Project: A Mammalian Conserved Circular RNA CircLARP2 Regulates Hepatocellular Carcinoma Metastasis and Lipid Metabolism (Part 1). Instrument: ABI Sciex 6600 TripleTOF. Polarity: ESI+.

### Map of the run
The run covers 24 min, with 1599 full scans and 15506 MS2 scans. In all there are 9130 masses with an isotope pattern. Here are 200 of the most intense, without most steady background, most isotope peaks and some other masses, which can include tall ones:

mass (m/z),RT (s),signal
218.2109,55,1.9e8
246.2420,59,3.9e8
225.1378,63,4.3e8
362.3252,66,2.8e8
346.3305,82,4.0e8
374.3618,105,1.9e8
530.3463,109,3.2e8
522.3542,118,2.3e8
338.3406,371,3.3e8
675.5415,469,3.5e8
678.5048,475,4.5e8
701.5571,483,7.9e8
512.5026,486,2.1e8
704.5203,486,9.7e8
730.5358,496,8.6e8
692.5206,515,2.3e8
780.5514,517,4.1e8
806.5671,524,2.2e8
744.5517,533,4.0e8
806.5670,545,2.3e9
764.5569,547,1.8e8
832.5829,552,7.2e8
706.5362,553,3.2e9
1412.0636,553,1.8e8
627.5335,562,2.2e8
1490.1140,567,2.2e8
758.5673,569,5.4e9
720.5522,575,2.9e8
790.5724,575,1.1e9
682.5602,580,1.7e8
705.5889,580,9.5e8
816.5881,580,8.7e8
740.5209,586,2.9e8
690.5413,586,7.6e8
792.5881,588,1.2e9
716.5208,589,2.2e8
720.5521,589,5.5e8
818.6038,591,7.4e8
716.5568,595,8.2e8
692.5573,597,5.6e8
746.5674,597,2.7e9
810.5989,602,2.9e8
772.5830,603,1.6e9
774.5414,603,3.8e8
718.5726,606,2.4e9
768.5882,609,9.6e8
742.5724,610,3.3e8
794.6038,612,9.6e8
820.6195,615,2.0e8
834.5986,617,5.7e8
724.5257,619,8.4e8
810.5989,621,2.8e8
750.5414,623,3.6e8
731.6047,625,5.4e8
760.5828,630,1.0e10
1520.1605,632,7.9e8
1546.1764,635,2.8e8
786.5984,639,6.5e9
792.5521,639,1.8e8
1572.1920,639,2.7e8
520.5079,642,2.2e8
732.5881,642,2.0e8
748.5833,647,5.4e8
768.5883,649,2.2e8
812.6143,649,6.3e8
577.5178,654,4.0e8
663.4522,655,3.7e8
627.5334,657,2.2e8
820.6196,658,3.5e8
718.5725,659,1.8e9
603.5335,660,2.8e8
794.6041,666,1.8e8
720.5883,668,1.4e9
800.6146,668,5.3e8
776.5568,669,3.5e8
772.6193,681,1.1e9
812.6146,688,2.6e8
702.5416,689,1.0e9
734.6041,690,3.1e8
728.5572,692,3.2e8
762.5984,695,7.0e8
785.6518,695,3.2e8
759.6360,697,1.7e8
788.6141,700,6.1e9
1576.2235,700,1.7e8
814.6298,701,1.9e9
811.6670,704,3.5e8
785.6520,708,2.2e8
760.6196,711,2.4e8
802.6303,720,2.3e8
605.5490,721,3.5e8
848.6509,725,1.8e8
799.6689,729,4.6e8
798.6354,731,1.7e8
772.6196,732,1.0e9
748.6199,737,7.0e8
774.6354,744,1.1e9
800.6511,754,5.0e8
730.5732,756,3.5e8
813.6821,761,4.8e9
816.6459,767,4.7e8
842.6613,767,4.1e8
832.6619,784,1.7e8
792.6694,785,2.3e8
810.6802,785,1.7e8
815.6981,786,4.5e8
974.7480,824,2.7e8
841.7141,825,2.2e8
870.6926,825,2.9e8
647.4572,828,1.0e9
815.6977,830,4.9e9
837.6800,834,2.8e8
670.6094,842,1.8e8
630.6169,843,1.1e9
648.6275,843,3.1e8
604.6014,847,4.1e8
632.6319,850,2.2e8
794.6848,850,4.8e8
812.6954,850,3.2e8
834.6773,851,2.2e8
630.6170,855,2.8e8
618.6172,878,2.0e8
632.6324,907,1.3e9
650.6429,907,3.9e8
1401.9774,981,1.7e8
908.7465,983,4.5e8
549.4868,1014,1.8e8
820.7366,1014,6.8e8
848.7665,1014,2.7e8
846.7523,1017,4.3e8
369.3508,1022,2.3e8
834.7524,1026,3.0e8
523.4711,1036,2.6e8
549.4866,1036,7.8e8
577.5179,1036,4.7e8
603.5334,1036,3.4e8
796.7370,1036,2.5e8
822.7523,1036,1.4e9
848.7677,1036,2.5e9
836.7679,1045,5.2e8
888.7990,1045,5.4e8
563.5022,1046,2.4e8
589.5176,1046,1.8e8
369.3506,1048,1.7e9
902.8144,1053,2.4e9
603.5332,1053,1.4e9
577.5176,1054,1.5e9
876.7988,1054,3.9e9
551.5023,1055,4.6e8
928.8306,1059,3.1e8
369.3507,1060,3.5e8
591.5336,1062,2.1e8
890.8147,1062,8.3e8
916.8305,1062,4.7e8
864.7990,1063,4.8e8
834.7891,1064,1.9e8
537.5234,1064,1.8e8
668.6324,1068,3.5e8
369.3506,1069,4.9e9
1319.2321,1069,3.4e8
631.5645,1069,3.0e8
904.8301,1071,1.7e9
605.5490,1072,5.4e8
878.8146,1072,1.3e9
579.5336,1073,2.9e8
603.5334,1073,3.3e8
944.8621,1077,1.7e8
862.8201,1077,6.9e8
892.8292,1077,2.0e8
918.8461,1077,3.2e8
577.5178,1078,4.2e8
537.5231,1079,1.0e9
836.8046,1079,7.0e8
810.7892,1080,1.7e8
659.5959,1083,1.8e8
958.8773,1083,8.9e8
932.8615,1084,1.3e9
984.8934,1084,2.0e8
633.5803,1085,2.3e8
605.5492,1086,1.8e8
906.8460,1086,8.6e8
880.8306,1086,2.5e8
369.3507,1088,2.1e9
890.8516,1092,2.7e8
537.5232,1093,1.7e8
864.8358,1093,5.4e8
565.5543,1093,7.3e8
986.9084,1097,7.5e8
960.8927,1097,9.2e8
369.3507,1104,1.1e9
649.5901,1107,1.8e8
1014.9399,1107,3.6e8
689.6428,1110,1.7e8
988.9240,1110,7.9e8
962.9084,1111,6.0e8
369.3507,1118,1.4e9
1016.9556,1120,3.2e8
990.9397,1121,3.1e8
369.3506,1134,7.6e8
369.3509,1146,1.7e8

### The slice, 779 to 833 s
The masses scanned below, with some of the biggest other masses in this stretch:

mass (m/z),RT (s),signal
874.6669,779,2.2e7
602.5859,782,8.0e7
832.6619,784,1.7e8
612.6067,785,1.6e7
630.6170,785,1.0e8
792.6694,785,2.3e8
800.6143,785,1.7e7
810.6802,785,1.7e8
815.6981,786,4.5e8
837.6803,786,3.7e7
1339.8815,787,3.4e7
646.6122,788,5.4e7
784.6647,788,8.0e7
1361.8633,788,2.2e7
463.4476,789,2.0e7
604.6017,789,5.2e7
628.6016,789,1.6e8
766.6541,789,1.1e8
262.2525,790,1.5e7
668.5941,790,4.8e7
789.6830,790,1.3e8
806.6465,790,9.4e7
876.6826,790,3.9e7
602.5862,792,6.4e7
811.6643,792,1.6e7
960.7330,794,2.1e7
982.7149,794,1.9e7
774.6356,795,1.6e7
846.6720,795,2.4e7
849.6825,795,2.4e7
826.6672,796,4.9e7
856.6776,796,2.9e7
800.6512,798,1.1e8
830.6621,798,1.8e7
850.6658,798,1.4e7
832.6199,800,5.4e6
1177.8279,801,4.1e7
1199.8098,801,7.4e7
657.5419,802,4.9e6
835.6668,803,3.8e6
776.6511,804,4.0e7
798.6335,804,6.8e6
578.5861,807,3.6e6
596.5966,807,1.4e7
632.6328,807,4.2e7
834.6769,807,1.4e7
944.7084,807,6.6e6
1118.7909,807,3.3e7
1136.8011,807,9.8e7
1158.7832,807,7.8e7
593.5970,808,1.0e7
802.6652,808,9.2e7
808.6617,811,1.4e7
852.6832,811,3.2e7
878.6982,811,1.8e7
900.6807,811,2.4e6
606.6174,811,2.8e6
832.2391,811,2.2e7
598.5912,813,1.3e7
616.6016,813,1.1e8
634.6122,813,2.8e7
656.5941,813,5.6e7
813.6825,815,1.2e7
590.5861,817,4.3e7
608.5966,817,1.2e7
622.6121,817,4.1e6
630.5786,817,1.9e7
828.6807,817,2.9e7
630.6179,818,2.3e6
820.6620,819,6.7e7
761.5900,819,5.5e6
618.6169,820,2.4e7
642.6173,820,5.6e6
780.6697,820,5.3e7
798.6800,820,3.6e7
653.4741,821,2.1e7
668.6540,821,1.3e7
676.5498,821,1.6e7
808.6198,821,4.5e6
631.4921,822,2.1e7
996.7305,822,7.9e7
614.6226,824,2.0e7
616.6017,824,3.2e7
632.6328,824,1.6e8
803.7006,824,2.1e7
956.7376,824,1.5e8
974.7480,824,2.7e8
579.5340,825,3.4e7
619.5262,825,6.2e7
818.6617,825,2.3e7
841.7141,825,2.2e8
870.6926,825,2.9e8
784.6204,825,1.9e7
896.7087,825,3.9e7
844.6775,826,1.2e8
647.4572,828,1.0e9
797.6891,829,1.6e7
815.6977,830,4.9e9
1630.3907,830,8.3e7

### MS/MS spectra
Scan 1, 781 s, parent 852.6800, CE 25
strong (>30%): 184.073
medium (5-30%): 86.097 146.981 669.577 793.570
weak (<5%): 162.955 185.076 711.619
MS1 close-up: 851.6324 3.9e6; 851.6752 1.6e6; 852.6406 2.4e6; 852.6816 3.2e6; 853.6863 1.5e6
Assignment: Ion C50H95NO7P+, likely [M+H]+ of C50H94NO7P; structure open.
Fragment ions: 86.097: C5H12N+ | 184.073: C5H15NO4P+

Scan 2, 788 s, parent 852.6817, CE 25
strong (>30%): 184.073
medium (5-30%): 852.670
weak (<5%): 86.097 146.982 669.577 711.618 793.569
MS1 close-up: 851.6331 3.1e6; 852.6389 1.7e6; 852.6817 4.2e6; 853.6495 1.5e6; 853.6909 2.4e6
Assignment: Ion C50H95NO7P+, likely [M+H]+ of C50H94NO7P; structure open.
Fragment ions: 86.097: C5H12N+ | 184.073: C5H15NO4P+

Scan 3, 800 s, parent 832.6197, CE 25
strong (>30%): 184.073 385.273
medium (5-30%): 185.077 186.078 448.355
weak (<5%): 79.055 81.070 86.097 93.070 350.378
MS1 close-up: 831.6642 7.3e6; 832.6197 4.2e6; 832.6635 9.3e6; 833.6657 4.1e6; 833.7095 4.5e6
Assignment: Ion formula C49H87NO7P+; adduct and structure open.
Fragment ions: 86.097: C5H12N+ | 93.070: C7H9+ | 184.073: C5H15NO4P+ | 350.378: C24H48N+ | 448.355: C24H51NO4P+

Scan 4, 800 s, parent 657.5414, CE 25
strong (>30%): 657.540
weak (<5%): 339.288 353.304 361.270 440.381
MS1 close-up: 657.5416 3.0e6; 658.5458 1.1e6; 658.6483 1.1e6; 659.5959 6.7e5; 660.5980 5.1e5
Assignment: Best ion formula, uncertain: C40H74NaO5+.
Fragment ions: 339.288: C19H40NaO3+ | 353.304: C20H42NaO3+ | 657.540: C40H74NaO5+ precursor

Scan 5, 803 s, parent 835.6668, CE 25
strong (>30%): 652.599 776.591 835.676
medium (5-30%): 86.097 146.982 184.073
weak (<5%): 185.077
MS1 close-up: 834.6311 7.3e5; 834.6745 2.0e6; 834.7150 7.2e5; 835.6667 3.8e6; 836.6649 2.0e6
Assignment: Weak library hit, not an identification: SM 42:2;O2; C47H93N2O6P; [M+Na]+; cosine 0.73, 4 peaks. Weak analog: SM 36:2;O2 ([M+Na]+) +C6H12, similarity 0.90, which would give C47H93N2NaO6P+. Formula: undetermined. By mass alone: 86.097 C5H12N+.

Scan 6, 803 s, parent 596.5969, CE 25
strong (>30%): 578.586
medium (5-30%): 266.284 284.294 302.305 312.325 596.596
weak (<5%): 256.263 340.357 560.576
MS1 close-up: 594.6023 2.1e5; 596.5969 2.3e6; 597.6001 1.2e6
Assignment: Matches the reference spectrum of Cer 38:0;O2: C38H77NO3, ion [M+H]+.
Fragment ions: 256.263: C16H34NO+ | 266.284: C18H36N+ | 284.294: C18H38NO+ | 302.305: C18H40NO2+ | 312.325: C20H42NO+ | 340.357: C22H46NO+ | 560.576: C38H74NO+ loss of 2 H2O | 578.586: C38H76NO2+ loss of H2O | 596.596: C38H78NO3+ precursor

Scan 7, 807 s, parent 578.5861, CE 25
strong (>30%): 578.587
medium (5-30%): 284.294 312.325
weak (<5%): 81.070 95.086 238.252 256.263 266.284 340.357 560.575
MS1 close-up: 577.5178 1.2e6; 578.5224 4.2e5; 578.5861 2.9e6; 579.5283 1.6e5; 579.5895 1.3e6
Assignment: Comes out with scan 6, and the two masses fit one molecule, C38H77NO3, as [M+H]+ there and [M+H-H2O]+ here. That would make the ion C38H76NO2+.
Fragment ions: 81.070: C6H9+ | 95.086: C7H11+ | 238.252: C16H32N+ | 256.263: C16H34NO+ | 266.284: C18H36N+ | 284.294: C18H38NO+ | 312.325: C20H42NO+ | 340.357: C22H46NO+ | 560.575: C38H74NO+ loss of H2O | 578.587: C38H76NO2+ precursor

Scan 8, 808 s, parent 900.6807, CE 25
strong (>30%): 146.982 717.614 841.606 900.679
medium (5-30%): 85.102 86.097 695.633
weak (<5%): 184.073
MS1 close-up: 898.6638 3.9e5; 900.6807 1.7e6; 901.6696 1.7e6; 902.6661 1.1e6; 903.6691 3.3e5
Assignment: Ion C52H96NNaO7P+, likely [M+Na]+ of C52H96NO7P; structure open.
Fragment ions: 85.102: C6H13+ | 86.097: C5H12N+ | 146.982: C2H5NaO4P+ | 717.614: C47H82NaO3+ loss of C5H14NO4P | 841.606: C49H87NaO7P+ loss of C3H9N | 900.679: C52H96NNaO7P+ precursor

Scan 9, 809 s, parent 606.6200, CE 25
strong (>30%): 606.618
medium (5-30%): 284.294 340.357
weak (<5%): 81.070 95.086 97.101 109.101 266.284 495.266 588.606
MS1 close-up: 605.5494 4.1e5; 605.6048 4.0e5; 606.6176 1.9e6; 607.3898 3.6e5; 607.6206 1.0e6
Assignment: Probably Cer 40:0;O2, C40H81NO3, as [M+H-H2O]+.
Fragment ions: 81.070: C6H9+ | 95.086: C7H11+ | 97.101: C7H13+ | 109.101: C8H13+ | 266.284: C18H36N+ | 284.294: C18H38NO+ | 340.357: C22H46NO+ | 588.606: C40H78NO+ loss of H2O | 606.618: C40H80NO2+ precursor

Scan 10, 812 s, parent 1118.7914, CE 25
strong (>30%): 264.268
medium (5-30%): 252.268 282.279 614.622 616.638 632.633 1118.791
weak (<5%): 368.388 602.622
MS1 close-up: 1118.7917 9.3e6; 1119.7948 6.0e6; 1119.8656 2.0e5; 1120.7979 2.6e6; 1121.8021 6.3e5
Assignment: Tentatively CCCCCCCCCCCCCC=CC(O)C(COC1OC(CO)C(OC2OC(CO)C(OC3OC(CO)C(O)C(O)C3O)C(O)C2O)C(O)C1O)NC(=O)CCCCCCCCCCCCCCCCCCCCCCC or a related isomer (C60H113NO18, [M+H-H2O]+).
Chance of each structure for C60H113NO18 [M+H-H2O]+: CCCCCCCCCCCCCC=CC(O)C(COC1OC(CO)C(OC2OC(CO)C(OC3OC(CO)C(O)C(O)C3O)C(O)C2O)C(O)C1O)NC(=O)CCCCCCCCCCCCCCCCCCCCCCC: 0.25 | CCCCCCCCCCCCCC=CC(O)C(COC1OC(CO)C(O)C(OC2OC(CO)C(O)C(O)C2O)C1OC1OC(CO)C(O)C(O)C1O)NC(=O)CCCCCCCCCCCCCCCCCCCCCCC: 0.07 | CCCCCCCCCCCCCC=CC(O)C(COC1OC(COC2OC(CO)C(OC3OC(CO)C(O)C(O)C3O)C(O)C2O)C(O)C(O)C1O)NC(=O)CCCCCCCCCCCCCCCCCCCCCCC: 0.06 | iGb3Cer d18:1/24:0, CCCCCCCCCCCCCC=CC(O)C(COC1OC(CO)C(OC2OC(CO)C(O)C(OC3OC(CO)C(O)C(O)C3O)C2O)C(O)C1O)NC(=O)CCCCCCCCCCCCCCCCCCCCCCC: 0.06 | none of these: 0.56
Fragment ions: 252.268: C17H34N+ | 264.268: C18H34N+ | 282.279: C18H36NO+ | 616.638: C42H82NO+ | 632.633: C42H82NO2+ | 1118.791: C60H112NO17+ precursor

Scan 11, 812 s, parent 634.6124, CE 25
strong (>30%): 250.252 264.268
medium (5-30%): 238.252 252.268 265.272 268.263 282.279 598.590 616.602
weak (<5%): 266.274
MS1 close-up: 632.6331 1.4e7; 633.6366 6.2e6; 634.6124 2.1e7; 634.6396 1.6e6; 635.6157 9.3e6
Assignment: Fragments are those of a ceramide. Mass fits Cer 41:2;O2, C41H79NO3, as [M+H]+. Only the total of carbons and double bonds is known.
Fragment ions: 238.252: C16H32N+ | 250.252: C17H32N+ | 252.268: C17H34N+ | 264.268: C18H34N+ | 268.263: C17H34NO+ | 282.279: C18H36NO+ | 616.602: C41H78NO2+ loss of H2O

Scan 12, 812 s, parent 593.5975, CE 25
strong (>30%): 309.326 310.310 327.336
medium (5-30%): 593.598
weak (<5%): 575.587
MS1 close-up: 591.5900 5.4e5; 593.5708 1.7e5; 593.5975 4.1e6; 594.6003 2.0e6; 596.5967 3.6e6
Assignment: Likely CCCCCCCCCCCCCCCCCC(=O)NCCNC(=O)CCCCCCCCCCCCCCCCC or a close isomer (C38H76N2O2, [M+H]+). Likely class: Fatty Acyls.
Fragment ions: 309.326: C20H41N2+ | 310.310: C20H40NO+ | 327.336: C20H43N2O+ | 593.598: C38H77N2O2+ precursor

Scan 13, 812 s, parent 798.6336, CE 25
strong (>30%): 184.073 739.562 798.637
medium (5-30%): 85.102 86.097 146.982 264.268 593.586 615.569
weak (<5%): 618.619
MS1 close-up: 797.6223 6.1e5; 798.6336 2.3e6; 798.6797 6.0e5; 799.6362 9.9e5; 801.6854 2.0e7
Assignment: Best ion formula, uncertain: C44H90NNaO7P+.
Fragment ions: 85.102: C6H13+ | 86.097: C5H12N+ | 146.982: C2H5NaO4P+ | 264.268: C18H34N+ | 593.586: C39H77O3+ | 615.569: C39H76NaO3+ loss of C5H14NO4P | 618.619: C41H80NO2+ | 739.562: C41H81NaO7P+ loss of C3H9N | 798.637: C44H90NNaO7P+ precursor

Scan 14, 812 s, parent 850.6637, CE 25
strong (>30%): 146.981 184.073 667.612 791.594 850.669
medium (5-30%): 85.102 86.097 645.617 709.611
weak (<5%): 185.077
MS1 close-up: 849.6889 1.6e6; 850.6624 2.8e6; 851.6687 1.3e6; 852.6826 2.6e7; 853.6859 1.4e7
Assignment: Best ion formula, uncertain: C48H94NNaO7P+. Another ion of the same compound would help confirm this.
Fragment ions: 85.102: C6H13+ | 86.097: C5H12N+ | 146.981: C2H5NaO4P+ | 667.612: C40H85NaO3P+ loss of C8H9NO4 | 791.594: C45H85NaO7P+ loss of C3H9N | 850.669: C48H94NNaO7P+ precursor

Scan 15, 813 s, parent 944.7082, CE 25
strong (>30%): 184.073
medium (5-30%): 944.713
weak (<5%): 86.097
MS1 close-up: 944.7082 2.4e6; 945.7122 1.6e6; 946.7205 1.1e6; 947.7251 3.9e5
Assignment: Ion C56H99NO8P+, likely [M+H]+ of C56H98NO8P; structure open.
Fragment ions: 86.097: C5H12N+ | 184.073: C5H15NO4P+ | 944.713: C56H99NO8P+ precursor

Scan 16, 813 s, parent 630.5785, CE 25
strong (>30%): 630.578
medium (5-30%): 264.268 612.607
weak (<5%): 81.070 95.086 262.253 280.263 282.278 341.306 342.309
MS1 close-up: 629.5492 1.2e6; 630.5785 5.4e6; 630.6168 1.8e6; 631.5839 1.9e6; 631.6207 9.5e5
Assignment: [M+Na]+ of Cer 39:1;O2, C39H77NO3. Another ion of the same compound would help confirm this.
Fragment ions: 81.070: C6H9+ | 95.086: C7H11+ | 262.253: C18H32N+ | 264.268: C18H34N+ | 280.263: C18H34NO+ | 630.578: C39H77NNaO3+ precursor

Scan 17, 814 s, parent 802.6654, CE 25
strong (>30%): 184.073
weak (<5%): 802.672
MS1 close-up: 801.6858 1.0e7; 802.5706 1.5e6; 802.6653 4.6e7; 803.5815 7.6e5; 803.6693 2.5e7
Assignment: Probably PC O-38:1, C46H92NO7P, as [M+H]+.
Fragment ions: 184.073: C5H15NO4P+ | 802.672: C46H93NO7P+ precursor

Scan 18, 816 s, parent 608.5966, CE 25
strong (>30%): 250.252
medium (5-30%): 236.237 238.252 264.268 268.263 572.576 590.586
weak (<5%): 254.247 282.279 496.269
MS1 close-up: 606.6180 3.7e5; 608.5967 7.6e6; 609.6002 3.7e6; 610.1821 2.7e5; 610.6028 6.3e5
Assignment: Appears at about the same time as scan 16, and together they fit one molecule, C39H77NO3, as [M+Na]+ there and [M+H]+ here. The ion is then C39H78NO3+.
Fragment ions: 236.237: C16H30N+ | 238.252: C16H32N+ | 250.252: C17H32N+ | 264.268: C18H34N+ | 268.263: C17H34NO+ | 572.576: C39H74NO+ loss of 2 H2O | 590.586: C39H76NO2+ loss of H2O

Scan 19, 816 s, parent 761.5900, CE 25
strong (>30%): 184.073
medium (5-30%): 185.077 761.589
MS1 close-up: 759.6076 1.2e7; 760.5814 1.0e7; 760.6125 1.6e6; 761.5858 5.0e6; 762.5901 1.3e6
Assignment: Probably PC 34:1, C42H82NO8P, as [M+H]+. What was isolated is the M+1 isotope of that ion.

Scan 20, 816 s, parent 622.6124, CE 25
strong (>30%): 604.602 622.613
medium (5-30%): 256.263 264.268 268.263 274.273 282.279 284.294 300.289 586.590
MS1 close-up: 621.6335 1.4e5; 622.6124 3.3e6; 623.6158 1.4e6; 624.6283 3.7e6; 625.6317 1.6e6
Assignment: Ion C40H80NO3+, likely [M+H]+ of C40H79NO3; structure open.
Fragment ions: 256.263: C16H34NO+ | 264.268: C18H34N+ | 268.263: C17H34NO+ | 274.273: C16H36NO2+ | 282.279: C18H36NO+ | 284.294: C18H38NO+ | 300.289: C18H38NO2+ | 604.602: C40H78NO2+ loss of H2O | 622.613: C40H80NO3+ precursor

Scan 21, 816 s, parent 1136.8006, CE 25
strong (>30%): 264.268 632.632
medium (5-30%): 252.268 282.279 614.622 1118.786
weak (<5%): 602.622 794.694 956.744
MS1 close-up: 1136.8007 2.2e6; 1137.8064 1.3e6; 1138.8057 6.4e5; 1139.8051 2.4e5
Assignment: Elutes with scan 10, and the two masses fit one molecule, C60H113NO18, as [M+H-H2O]+ there and [M+H]+ here. That would make the ion C60H114NO18+.
Chance of each structure for C60H113NO18 [M+H]+: CCCCCCCCCCCCCC=CC(O)C(COC1OC(CO)C(OC2OC(CO)C(OC3OC(CO)C(O)C(O)C3O)C(O)C2O)C(O)C1O)NC(=O)CCCCCCCCCCCCCCCCCCCCCCC: 0.22 | CCCCCCCCCCCCCC=CC(O)C(COC1OC(CO)C(O)C(OC2OC(CO)C(O)C(O)C2O)C1OC1OC(CO)C(O)C(O)C1O)NC(=O)CCCCCCCCCCCCCCCCCCCCCCC: 0.11 | CCCCCCCCCCCCCC=CC(O)C(COC1OC(COC2OC(CO)C(OC3OC(CO)C(O)C(O)C3O)C(O)C2O)C(O)C(O)C1O)NC(=O)CCCCCCCCCCCCCCCCCCCCCCC: 0.09 | iGb3Cer d18:1/24:0, CCCCCCCCCCCCCC=CC(O)C(COC1OC(CO)C(OC2OC(CO)C(O)C(OC3OC(CO)C(O)C(O)C3O)C2O)C(O)C1O)NC(=O)CCCCCCCCCCCCCCCCCCCCCCC: 0.08 | none of these: 0.50
Fragment ions: 252.268: C17H34N+ | 264.268: C18H34N+ | 282.279: C18H36NO+

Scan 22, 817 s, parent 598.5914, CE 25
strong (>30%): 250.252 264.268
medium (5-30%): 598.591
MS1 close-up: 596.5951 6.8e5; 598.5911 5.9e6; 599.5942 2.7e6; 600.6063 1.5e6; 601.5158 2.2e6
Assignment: Appears at about the same time as scan 11, and together they fit one molecule, C41H79NO3, as [M+H]+ there and [M+H-2H2O]+ here. The ion is then C41H76NO+.
Fragment ions: 250.252: C17H32N+ | 264.268: C18H34N+ | 598.591: C41H76NO+ precursor

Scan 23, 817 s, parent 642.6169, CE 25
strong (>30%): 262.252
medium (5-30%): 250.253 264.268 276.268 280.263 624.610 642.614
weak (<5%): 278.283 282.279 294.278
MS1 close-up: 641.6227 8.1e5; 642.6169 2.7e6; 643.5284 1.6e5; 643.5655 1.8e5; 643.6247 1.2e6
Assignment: Ion formula C43H80NO2+; adduct and structure open.
Fragment ions: 250.253: C17H32N+ | 262.252: C18H32N+ | 264.268: C18H34N+ | 276.268: C19H34N+ | 278.283: C19H36N+ | 280.263: C18H34NO+ | 624.610: C43H78NO+ loss of H2O | 642.614: C43H80NO2+ precursor

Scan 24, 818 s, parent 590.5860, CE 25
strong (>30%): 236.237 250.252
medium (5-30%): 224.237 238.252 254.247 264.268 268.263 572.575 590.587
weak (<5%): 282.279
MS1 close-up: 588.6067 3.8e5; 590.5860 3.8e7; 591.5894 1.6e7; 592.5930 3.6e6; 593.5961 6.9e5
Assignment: Ion formula C39H76NO2+; adduct and structure open.
Fragment ions: 224.237: C15H30N+ | 236.237: C16H30N+ | 238.252: C16H32N+ | 250.252: C17H32N+ | 254.247: C16H32NO+ | 264.268: C18H34N+ | 268.263: C17H34NO+ | 572.575: C39H74NO+ loss of H2O | 590.587: C39H76NO2+ precursor

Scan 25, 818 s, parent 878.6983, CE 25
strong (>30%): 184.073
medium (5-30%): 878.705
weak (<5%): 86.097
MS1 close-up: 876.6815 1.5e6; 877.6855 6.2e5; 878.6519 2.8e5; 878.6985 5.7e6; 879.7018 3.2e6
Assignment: Elutes with scan 8, and the two masses fit one molecule, C52H96NO7P, as [M+Na]+ there and [M+H]+ here. So this ion is probably C52H97NO7P+.
Fragment ions: 184.073: C5H15NO4P+ | 878.705: C52H97NO7P+ precursor

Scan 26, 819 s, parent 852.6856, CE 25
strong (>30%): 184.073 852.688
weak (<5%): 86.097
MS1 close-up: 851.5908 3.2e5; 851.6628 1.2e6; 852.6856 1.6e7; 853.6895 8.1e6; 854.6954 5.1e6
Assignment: Ion C50H95NO7P+, likely [M+H]+ of C50H94NO7P; structure open. Likely class: Glycerophospholipids.
Fragment ions: 184.073: C5H15NO4P+ | 852.688: C50H95NO7P+ precursor

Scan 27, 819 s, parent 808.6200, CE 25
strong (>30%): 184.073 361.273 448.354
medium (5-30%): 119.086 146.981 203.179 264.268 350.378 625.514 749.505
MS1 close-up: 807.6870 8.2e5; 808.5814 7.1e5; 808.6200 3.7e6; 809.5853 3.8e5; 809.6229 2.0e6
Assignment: [M+H]+ of PE O-42:5, C47H86NO7P.
Fragment ions: 119.086: C9H11+ | 184.073: C5H15NO4P+ | 203.179: C15H23+ | 264.268: C18H34N+ | 350.378: C24H48N+ | 361.273: C23H37O3+ | 448.354: C24H51NO4P+

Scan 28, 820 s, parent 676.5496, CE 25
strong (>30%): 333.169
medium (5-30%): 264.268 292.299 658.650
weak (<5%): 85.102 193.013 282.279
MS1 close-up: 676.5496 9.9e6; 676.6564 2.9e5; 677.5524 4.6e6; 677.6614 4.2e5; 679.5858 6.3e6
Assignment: Ion formula C41H74NO6+; adduct and structure open. Likely class: Benzene and substituted derivatives.
Fragment ions: 264.268: C18H34N+ | 333.169: C19H25O5+

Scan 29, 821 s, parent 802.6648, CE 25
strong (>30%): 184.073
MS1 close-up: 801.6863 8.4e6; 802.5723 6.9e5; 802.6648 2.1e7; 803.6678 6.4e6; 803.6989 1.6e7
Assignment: Probably PC O-38:1, C46H92NO7P, as [M+H]+.
Fragment ions: 184.073: C5H15NO4P+

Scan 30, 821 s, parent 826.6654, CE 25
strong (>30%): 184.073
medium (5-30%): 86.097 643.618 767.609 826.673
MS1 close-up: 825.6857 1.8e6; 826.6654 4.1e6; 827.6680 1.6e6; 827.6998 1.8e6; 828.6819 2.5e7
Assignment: Ion C48H93NO7P+, likely [M+H]+ of C48H92NO7P; structure open. A better scan would help confirm this.
Fragment ions: 86.097: C5H12N+ | 184.073: C5H15NO4P+ | 643.618: C47H79+ | 826.673: C48H93NO7P+ precursor

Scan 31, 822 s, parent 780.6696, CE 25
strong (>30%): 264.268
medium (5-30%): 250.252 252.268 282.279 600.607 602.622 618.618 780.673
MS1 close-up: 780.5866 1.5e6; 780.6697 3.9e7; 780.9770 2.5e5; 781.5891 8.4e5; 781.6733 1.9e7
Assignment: Ion formula C47H90NO7+; adduct and structure open.
Fragment ions: 250.252: C17H32N+ | 252.268: C17H34N+ | 264.268: C18H34N+ | 282.279: C18H36NO+ | 600.607: C41H78NO+ loss of C6H12O6 | 602.622: C41H80NO+ loss of C6H10O6 | 618.618: C41H80NO2+ loss of C6H10O5 | 780.673: C47H90NO7+ precursor

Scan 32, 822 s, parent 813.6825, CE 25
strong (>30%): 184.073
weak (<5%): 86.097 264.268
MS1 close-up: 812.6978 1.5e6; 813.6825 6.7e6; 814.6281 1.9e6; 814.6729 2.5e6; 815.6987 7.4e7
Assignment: Lipid: SM 42:2;O2 (C47H93N2O6P, [M+H]+).
Fragment ions: 184.073: C5H15NO4P+ | 264.268: C18H34N+

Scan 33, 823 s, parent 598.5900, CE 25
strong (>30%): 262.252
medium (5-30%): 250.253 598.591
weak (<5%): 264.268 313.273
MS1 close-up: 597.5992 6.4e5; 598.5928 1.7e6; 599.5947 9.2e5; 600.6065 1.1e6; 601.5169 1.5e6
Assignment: Appears at about the same time as scan 11, and the two masses fit one molecule, C41H79NO3, as [M+H]+ there and [M+H-2H2O]+ here. The ion is then C41H76NO+.
Fragment ions: 250.253: C17H32N+ | 262.252: C18H32N+ | 264.268: C18H34N+ | 598.591: C41H76NO+ precursor

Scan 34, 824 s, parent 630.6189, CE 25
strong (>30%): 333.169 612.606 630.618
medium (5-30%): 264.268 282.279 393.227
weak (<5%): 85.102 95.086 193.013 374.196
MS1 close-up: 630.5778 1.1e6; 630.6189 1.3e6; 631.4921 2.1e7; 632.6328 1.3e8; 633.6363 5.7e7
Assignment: Ion formula C42H80NO2+; adduct and structure open. A better scan would help confirm this.

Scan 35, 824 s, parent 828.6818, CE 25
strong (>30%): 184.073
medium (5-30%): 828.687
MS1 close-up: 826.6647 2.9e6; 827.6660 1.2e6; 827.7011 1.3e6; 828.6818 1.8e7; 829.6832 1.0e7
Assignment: Ion C48H95NO7P+, likely [M+H]+ of C48H94NO7P; structure open. A better scan would help confirm this.
Fragment ions: 184.073: C5H15NO4P+ | 828.687: C48H95NO7P+ precursor

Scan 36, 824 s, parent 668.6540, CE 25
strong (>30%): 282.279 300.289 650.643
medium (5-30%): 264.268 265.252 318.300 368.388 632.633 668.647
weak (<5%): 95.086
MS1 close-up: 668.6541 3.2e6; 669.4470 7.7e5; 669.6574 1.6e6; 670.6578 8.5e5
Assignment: Ion C42H86NO4+, likely [M+H]+ of C42H85NO4; structure open. Likely class: Sphingolipids.
Fragment ions: 264.268: C18H34N+ | 265.252: C18H33O+ | 282.279: C18H36NO+ | 300.289: C18H38NO2+ | 318.300: C18H40NO3+ | 368.388: C24H50NO+ | 632.633: C42H82NO2+ loss of 2 H2O | 650.643: C42H84NO3+ loss of H2O

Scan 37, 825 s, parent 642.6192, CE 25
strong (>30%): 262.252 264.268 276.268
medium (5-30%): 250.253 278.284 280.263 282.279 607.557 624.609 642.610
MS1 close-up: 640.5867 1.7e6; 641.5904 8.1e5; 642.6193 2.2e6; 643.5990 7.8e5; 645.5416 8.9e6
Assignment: ceramide; Cer 43:3;O2; C43H81NO3; [M+H-H2O]+.
Fragment ions: 250.253: C17H32N+ | 262.252: C18H32N+ | 264.268: C18H34N+ | 276.268: C19H34N+ | 278.284: C19H36N+ | 280.263: C18H34NO+ | 282.279: C18H36NO+ | 624.609: C43H78NO+ loss of H2O

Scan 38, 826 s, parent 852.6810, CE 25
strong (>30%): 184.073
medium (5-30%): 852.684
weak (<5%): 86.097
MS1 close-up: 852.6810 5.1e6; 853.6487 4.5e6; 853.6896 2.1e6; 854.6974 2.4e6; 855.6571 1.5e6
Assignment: Level 3: PC O-42:4 | C50H94NO7P | [M+H]+.
Fragment ions: 86.097: C5H12N+ | 184.073: C5H15NO4P+ | 852.684: C50H95NO7P+ precursor

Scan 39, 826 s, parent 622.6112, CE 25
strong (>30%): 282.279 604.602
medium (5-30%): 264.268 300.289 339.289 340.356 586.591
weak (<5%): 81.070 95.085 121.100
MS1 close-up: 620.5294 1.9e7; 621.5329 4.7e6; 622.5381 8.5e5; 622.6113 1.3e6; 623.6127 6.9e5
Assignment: Ion C40H80NO3+, likely [M+H]+ of C40H79NO3; structure open.
Fragment ions: 81.070: C6H9+ | 121.100: C9H13+ | 264.268: C18H34N+ | 282.279: C18H36NO+ | 339.289: C21H39O3+ | 586.591: C40H76NO+ loss of 2 H2O | 604.602: C40H78NO2+ loss of H2O

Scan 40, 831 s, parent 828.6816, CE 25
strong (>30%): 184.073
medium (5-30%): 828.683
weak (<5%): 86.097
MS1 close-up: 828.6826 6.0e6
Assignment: Lipid: PC O-40:2 (C48H94NO7P, [M+H]+).
Fragment ions: 184.073: C5H15NO4P+ | 828.683: C48H95NO7P+ precursor

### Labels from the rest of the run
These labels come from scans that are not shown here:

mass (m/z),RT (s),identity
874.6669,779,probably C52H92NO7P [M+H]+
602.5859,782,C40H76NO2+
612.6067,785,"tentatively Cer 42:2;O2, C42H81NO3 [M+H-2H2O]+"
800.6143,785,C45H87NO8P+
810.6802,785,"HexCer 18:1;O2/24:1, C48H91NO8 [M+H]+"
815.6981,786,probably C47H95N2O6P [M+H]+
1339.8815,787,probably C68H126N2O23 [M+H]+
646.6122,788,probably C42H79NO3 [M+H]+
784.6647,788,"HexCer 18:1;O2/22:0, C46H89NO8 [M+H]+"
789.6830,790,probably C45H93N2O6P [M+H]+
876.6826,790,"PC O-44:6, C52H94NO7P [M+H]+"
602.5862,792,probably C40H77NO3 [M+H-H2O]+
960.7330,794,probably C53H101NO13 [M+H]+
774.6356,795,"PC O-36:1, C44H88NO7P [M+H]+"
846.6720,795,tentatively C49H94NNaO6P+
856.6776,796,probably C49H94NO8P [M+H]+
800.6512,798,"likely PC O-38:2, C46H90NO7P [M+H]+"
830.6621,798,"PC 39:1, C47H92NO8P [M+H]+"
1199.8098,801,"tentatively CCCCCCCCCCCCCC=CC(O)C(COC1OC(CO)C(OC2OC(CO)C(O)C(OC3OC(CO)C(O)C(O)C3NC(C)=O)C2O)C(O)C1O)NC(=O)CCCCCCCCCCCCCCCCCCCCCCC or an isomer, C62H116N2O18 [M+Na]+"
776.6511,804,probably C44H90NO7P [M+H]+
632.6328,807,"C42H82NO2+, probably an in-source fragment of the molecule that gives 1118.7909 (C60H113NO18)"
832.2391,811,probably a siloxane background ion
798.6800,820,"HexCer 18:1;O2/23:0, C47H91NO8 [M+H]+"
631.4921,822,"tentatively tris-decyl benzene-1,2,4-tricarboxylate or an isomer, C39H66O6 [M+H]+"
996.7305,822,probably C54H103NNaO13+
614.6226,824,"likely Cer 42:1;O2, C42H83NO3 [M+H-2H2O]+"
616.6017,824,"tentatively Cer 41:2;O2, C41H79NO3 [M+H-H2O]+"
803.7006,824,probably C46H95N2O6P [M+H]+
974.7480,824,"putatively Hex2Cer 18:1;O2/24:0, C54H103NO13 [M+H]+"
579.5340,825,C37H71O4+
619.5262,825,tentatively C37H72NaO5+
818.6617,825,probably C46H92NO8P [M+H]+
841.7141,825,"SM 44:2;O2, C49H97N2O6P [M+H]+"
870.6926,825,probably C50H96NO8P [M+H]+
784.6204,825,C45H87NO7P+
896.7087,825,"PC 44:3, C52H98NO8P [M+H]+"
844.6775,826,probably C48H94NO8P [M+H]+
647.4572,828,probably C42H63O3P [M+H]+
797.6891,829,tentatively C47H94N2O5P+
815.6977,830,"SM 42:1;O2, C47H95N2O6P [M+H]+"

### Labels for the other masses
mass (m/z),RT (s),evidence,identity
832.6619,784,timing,probably [M+Na]+ of the molecule that gives 810.6802 (HexCer 18:1;O2/24:1)
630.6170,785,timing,probably [M+H-H2O]+ of the molecule that gives 612.6067 (tentatively Cer 42:2;O2)
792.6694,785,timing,probably [M+H-H2O]+ of the molecule that gives 810.6802 (HexCer 18:1;O2/24:1)
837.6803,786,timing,probably [M+Na]+ of the molecule that gives 815.6981 (C47H95N2O6P)
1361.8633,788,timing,probably [M+Na]+ of the molecule that gives 1339.8815 (C68H126N2O23)
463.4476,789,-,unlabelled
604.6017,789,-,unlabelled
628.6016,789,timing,probably [M+H-H2O]+ of the molecule that gives 646.6122 (C42H79NO3)
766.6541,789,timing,probably [M+H-H2O]+ of the molecule that gives 784.6647 (HexCer 18:1;O2/22:0)
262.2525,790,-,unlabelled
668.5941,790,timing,probably [M+Na]+ of the molecule that gives 646.6122 (C42H79NO3)
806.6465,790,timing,probably [M+Na]+ of the molecule that gives 784.6647 (HexCer 18:1;O2/22:0)
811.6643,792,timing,probably [M+Na]+ of the molecule that gives 789.6830 (C45H93N2O6P)
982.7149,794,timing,probably [M+Na]+ of the molecule that gives 960.7330 (C53H101NO13)
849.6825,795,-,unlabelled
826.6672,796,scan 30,probably C48H92NO7P [M+H]+
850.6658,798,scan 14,tentatively C48H94NNaO7P+
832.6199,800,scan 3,C49H87NO7P+
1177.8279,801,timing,probably [M+H]+ of the molecule that gives 1199.8098 (C62H116N2O18)
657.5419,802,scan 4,tentatively C40H74NaO5+
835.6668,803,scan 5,unlabelled
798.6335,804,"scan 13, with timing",probably [M+Na]+ of the molecule that gives 776.6511 (C44H90NO7P)
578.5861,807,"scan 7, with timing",probably [M+H-H2O]+ of the molecule that gives 596.5966 (putatively Cer 38:0;O2)
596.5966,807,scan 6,"putatively Cer 38:0;O2, C38H77NO3 [M+H]+"
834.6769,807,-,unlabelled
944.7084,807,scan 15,probably C56H98NO8P [M+H]+
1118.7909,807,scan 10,"tentatively CCCCCCCCCCCCCC=CC(O)C(COC1OC(CO)C(OC2OC(CO)C(OC3OC(CO)C(O)C(O)C3O)C(O)C2O)C(O)C1O)NC(=O)CCCCCCCCCCCCCCCCCCCCCCC or an isomer, C60H113NO18 [M+H-H2O]+"
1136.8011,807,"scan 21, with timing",probably [M+H]+ of the molecule that gives 1118.7909 (C60H113NO18)
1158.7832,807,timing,probably [M+Na]+ of the molecule that gives 1118.7909 (C60H113NO18)
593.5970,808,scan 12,"likely CCCCCCCCCCCCCCCCCC(=O)NCCNC(=O)CCCCCCCCCCCCCCCCC or an isomer, C38H76N2O2 [M+H]+, usually a lab contaminant"
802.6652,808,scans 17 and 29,"likely PC O-38:1, C46H92NO7P [M+H]+"
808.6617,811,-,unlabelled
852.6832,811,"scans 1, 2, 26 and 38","PC O-42:4, C50H94NO7P [M+H]+"
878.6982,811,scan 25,probably C52H96NO7P [M+H]+
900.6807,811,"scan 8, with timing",probably [M+Na]+ of the molecule that gives 878.6982 (C52H96NO7P)
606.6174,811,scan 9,"likely Cer 40:0;O2, C40H81NO3 [M+H-H2O]+"
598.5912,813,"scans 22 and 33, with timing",probably [M+H-2H2O]+ of the molecule that gives 634.6122 (Cer 41:2;O2)
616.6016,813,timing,probably [M+H-H2O]+ of the molecule that gives 634.6122 (Cer 41:2;O2)
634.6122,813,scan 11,"Cer 41:2;O2, C41H79NO3 [M+H]+"
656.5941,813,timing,probably [M+Na]+ of the molecule that gives 634.6122 (Cer 41:2;O2)
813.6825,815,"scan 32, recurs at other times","SM 42:2;O2, C47H93N2O6P [M+H]+ (perhaps background, or a peak's tail)"
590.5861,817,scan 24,C39H76NO2+
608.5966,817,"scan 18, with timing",probably [M+H]+ of the molecule that gives 630.5786 (likely Cer 39:1;O2)
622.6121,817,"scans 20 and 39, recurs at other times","probably C40H79NO3 [M+H]+ (perhaps background, or a peak's tail)"
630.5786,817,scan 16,"likely Cer 39:1;O2, C39H77NO3 [M+Na]+"
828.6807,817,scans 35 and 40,"PC O-40:2, C48H94NO7P [M+H]+"
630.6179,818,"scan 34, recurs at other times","probably C42H80NO2+ (perhaps background, or a peak's tail)"
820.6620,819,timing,probably [M+Na]+ of the molecule that gives 798.6800 (HexCer 18:1;O2/23:0)
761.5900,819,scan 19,perhaps an isotope peak of C42H83NO8P+
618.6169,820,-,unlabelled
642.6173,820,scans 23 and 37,"Cer 43:3;O2, C43H81NO3 [M+H-H2O]+"
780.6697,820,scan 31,C47H90NO7+
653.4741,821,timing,"probably [M+Na]+ of the molecule that gives 631.4921 (tentatively tris-decyl benzene-1,2,4-tricarboxylate or an isomer)"
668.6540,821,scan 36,probably C42H85NO4 [M+H]+
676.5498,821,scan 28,C41H74NO6+
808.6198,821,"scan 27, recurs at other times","PE O-42:5, C47H86NO7P [M+H]+ (perhaps background, or a peak's tail)"
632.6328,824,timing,probably [M+H-H2O]+ of the molecule that gives 614.6226 (likely Cer 42:1;O2)
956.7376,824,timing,probably [M+H-H2O]+ of the molecule that gives 974.7480 (putatively Hex2Cer 18:1;O2/24:0)
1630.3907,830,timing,probably [2M+H]+ of the molecule that gives 815.6977 (SM 42:1;O2)

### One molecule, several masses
- At 785 s, 3 masses probably come from one molecule, HexCer 18:1;O2/24:1 (C48H91NO8): 810.6802 [M+H]+, 832.6619 [M+Na]+ and 792.6694 [M+H-H2O]+.
- At 785 s, 2 masses probably come from one molecule, tentatively Cer 42:2;O2 (C42H81NO3): 612.6067 [M+H-2H2O]+ and 630.6170 [M+H-H2O]+.
- At 786 s, 2 masses probably come from one molecule, C47H95N2O6P: 815.6981 [M+H]+ and 837.6803 [M+Na]+.
- At 787 s, 2 masses probably come from one molecule, C68H126N2O23: 1339.8815 [M+H]+ and 1361.8633 [M+Na]+.
- At 788 s, 3 masses probably come from one molecule, HexCer 18:1;O2/22:0 (C46H89NO8): 784.6647 [M+H]+, 806.6465 [M+Na]+ and 766.6541 [M+H-H2O]+.
- At 788 s, 3 masses probably come from one molecule, C42H79NO3: 646.6122 [M+H]+, 668.5941 [M+Na]+ and 628.6016 [M+H-H2O]+.
- At 790 s, 2 masses probably come from one molecule, C45H93N2O6P: 789.6830 [M+H]+ and 811.6643 [M+Na]+.
- At 794 s, 2 masses probably come from one molecule, C53H101NO13: 960.7330 [M+H]+ and 982.7149 [M+Na]+.
- At 801 s, 2 masses probably come from one molecule, tentatively CCCCCCCCCCCCCC=CC(O)C(COC1OC(CO)C(OC2OC(CO)C(O)C(OC3OC(CO)C(O)C(O)C3NC(C)=O)C2O)C(O)C1O)NC(=O)CCCCCCCCCCCCCCCCCCCCCCC or an isomer (C62H116N2O18): 1199.8098 [M+Na]+ and 1177.8279 [M+H]+.
- At 804 s, 2 masses probably come from one molecule, C44H90NO7P: 776.6511 [M+H]+ and 798.6335 [M+Na]+.
- At 807 s, 2 masses probably come from one molecule, putatively Cer 38:0;O2 (C38H77NO3): 596.5966 [M+H]+ and 578.5861 [M+H-H2O]+.
- At 807 s, 4 masses probably come from one molecule, tentatively CCCCCCCCCCCCCC=CC(O)C(COC1OC(CO)C(OC2OC(CO)C(OC3OC(CO)C(O)C(O)C3O)C(O)C2O)C(O)C1O)NC(=O)CCCCCCCCCCCCCCCCCCCCCCC or an isomer (C60H113NO18): 1118.7909 [M+H-H2O]+, 1136.8011 [M+H]+, 1158.7832 [M+Na]+ and 632.6328 fragment.
- At 811 s, 2 masses probably come from one molecule, C52H96NO7P: 878.6982 [M+H]+ and 900.6807 [M+Na]+.
- At 813 s, 4 masses probably come from one molecule, Cer 41:2;O2 (C41H79NO3): 634.6122 [M+H]+, 656.5941 [M+Na]+, 616.6016 [M+H-H2O]+ and 598.5912 [M+H-2H2O]+.
- At 817 s, 2 masses probably come from one molecule, likely Cer 39:1;O2 (C39H77NO3): 630.5786 [M+Na]+ and 608.5966 [M+H]+.
- At 820 s, 2 masses probably come from one molecule, HexCer 18:1;O2/23:0 (C47H91NO8): 798.6800 [M+H]+ and 820.6620 [M+Na]+.
- At 822 s, 2 masses probably come from one molecule, tentatively tris-decyl benzene-1,2,4-tricarboxylate or an isomer (C39H66O6): 631.4921 [M+H]+ and 653.4741 [M+Na]+.
- At 824 s, 2 masses probably come from one molecule, putatively Hex2Cer 18:1;O2/24:0 (C54H103NO13): 974.7480 [M+H]+ and 956.7376 [M+H-H2O]+.
- At 824 s, 2 masses probably come from one molecule, likely Cer 42:1;O2 (C42H83NO3): 614.6226 [M+H-2H2O]+ and 632.6328 [M+H-H2O]+.
- At 830 s, 2 masses probably come from one molecule, SM 42:1;O2 (C47H95N2O6P): 815.6977 [M+H]+ and 1630.3907 [2M+H]+.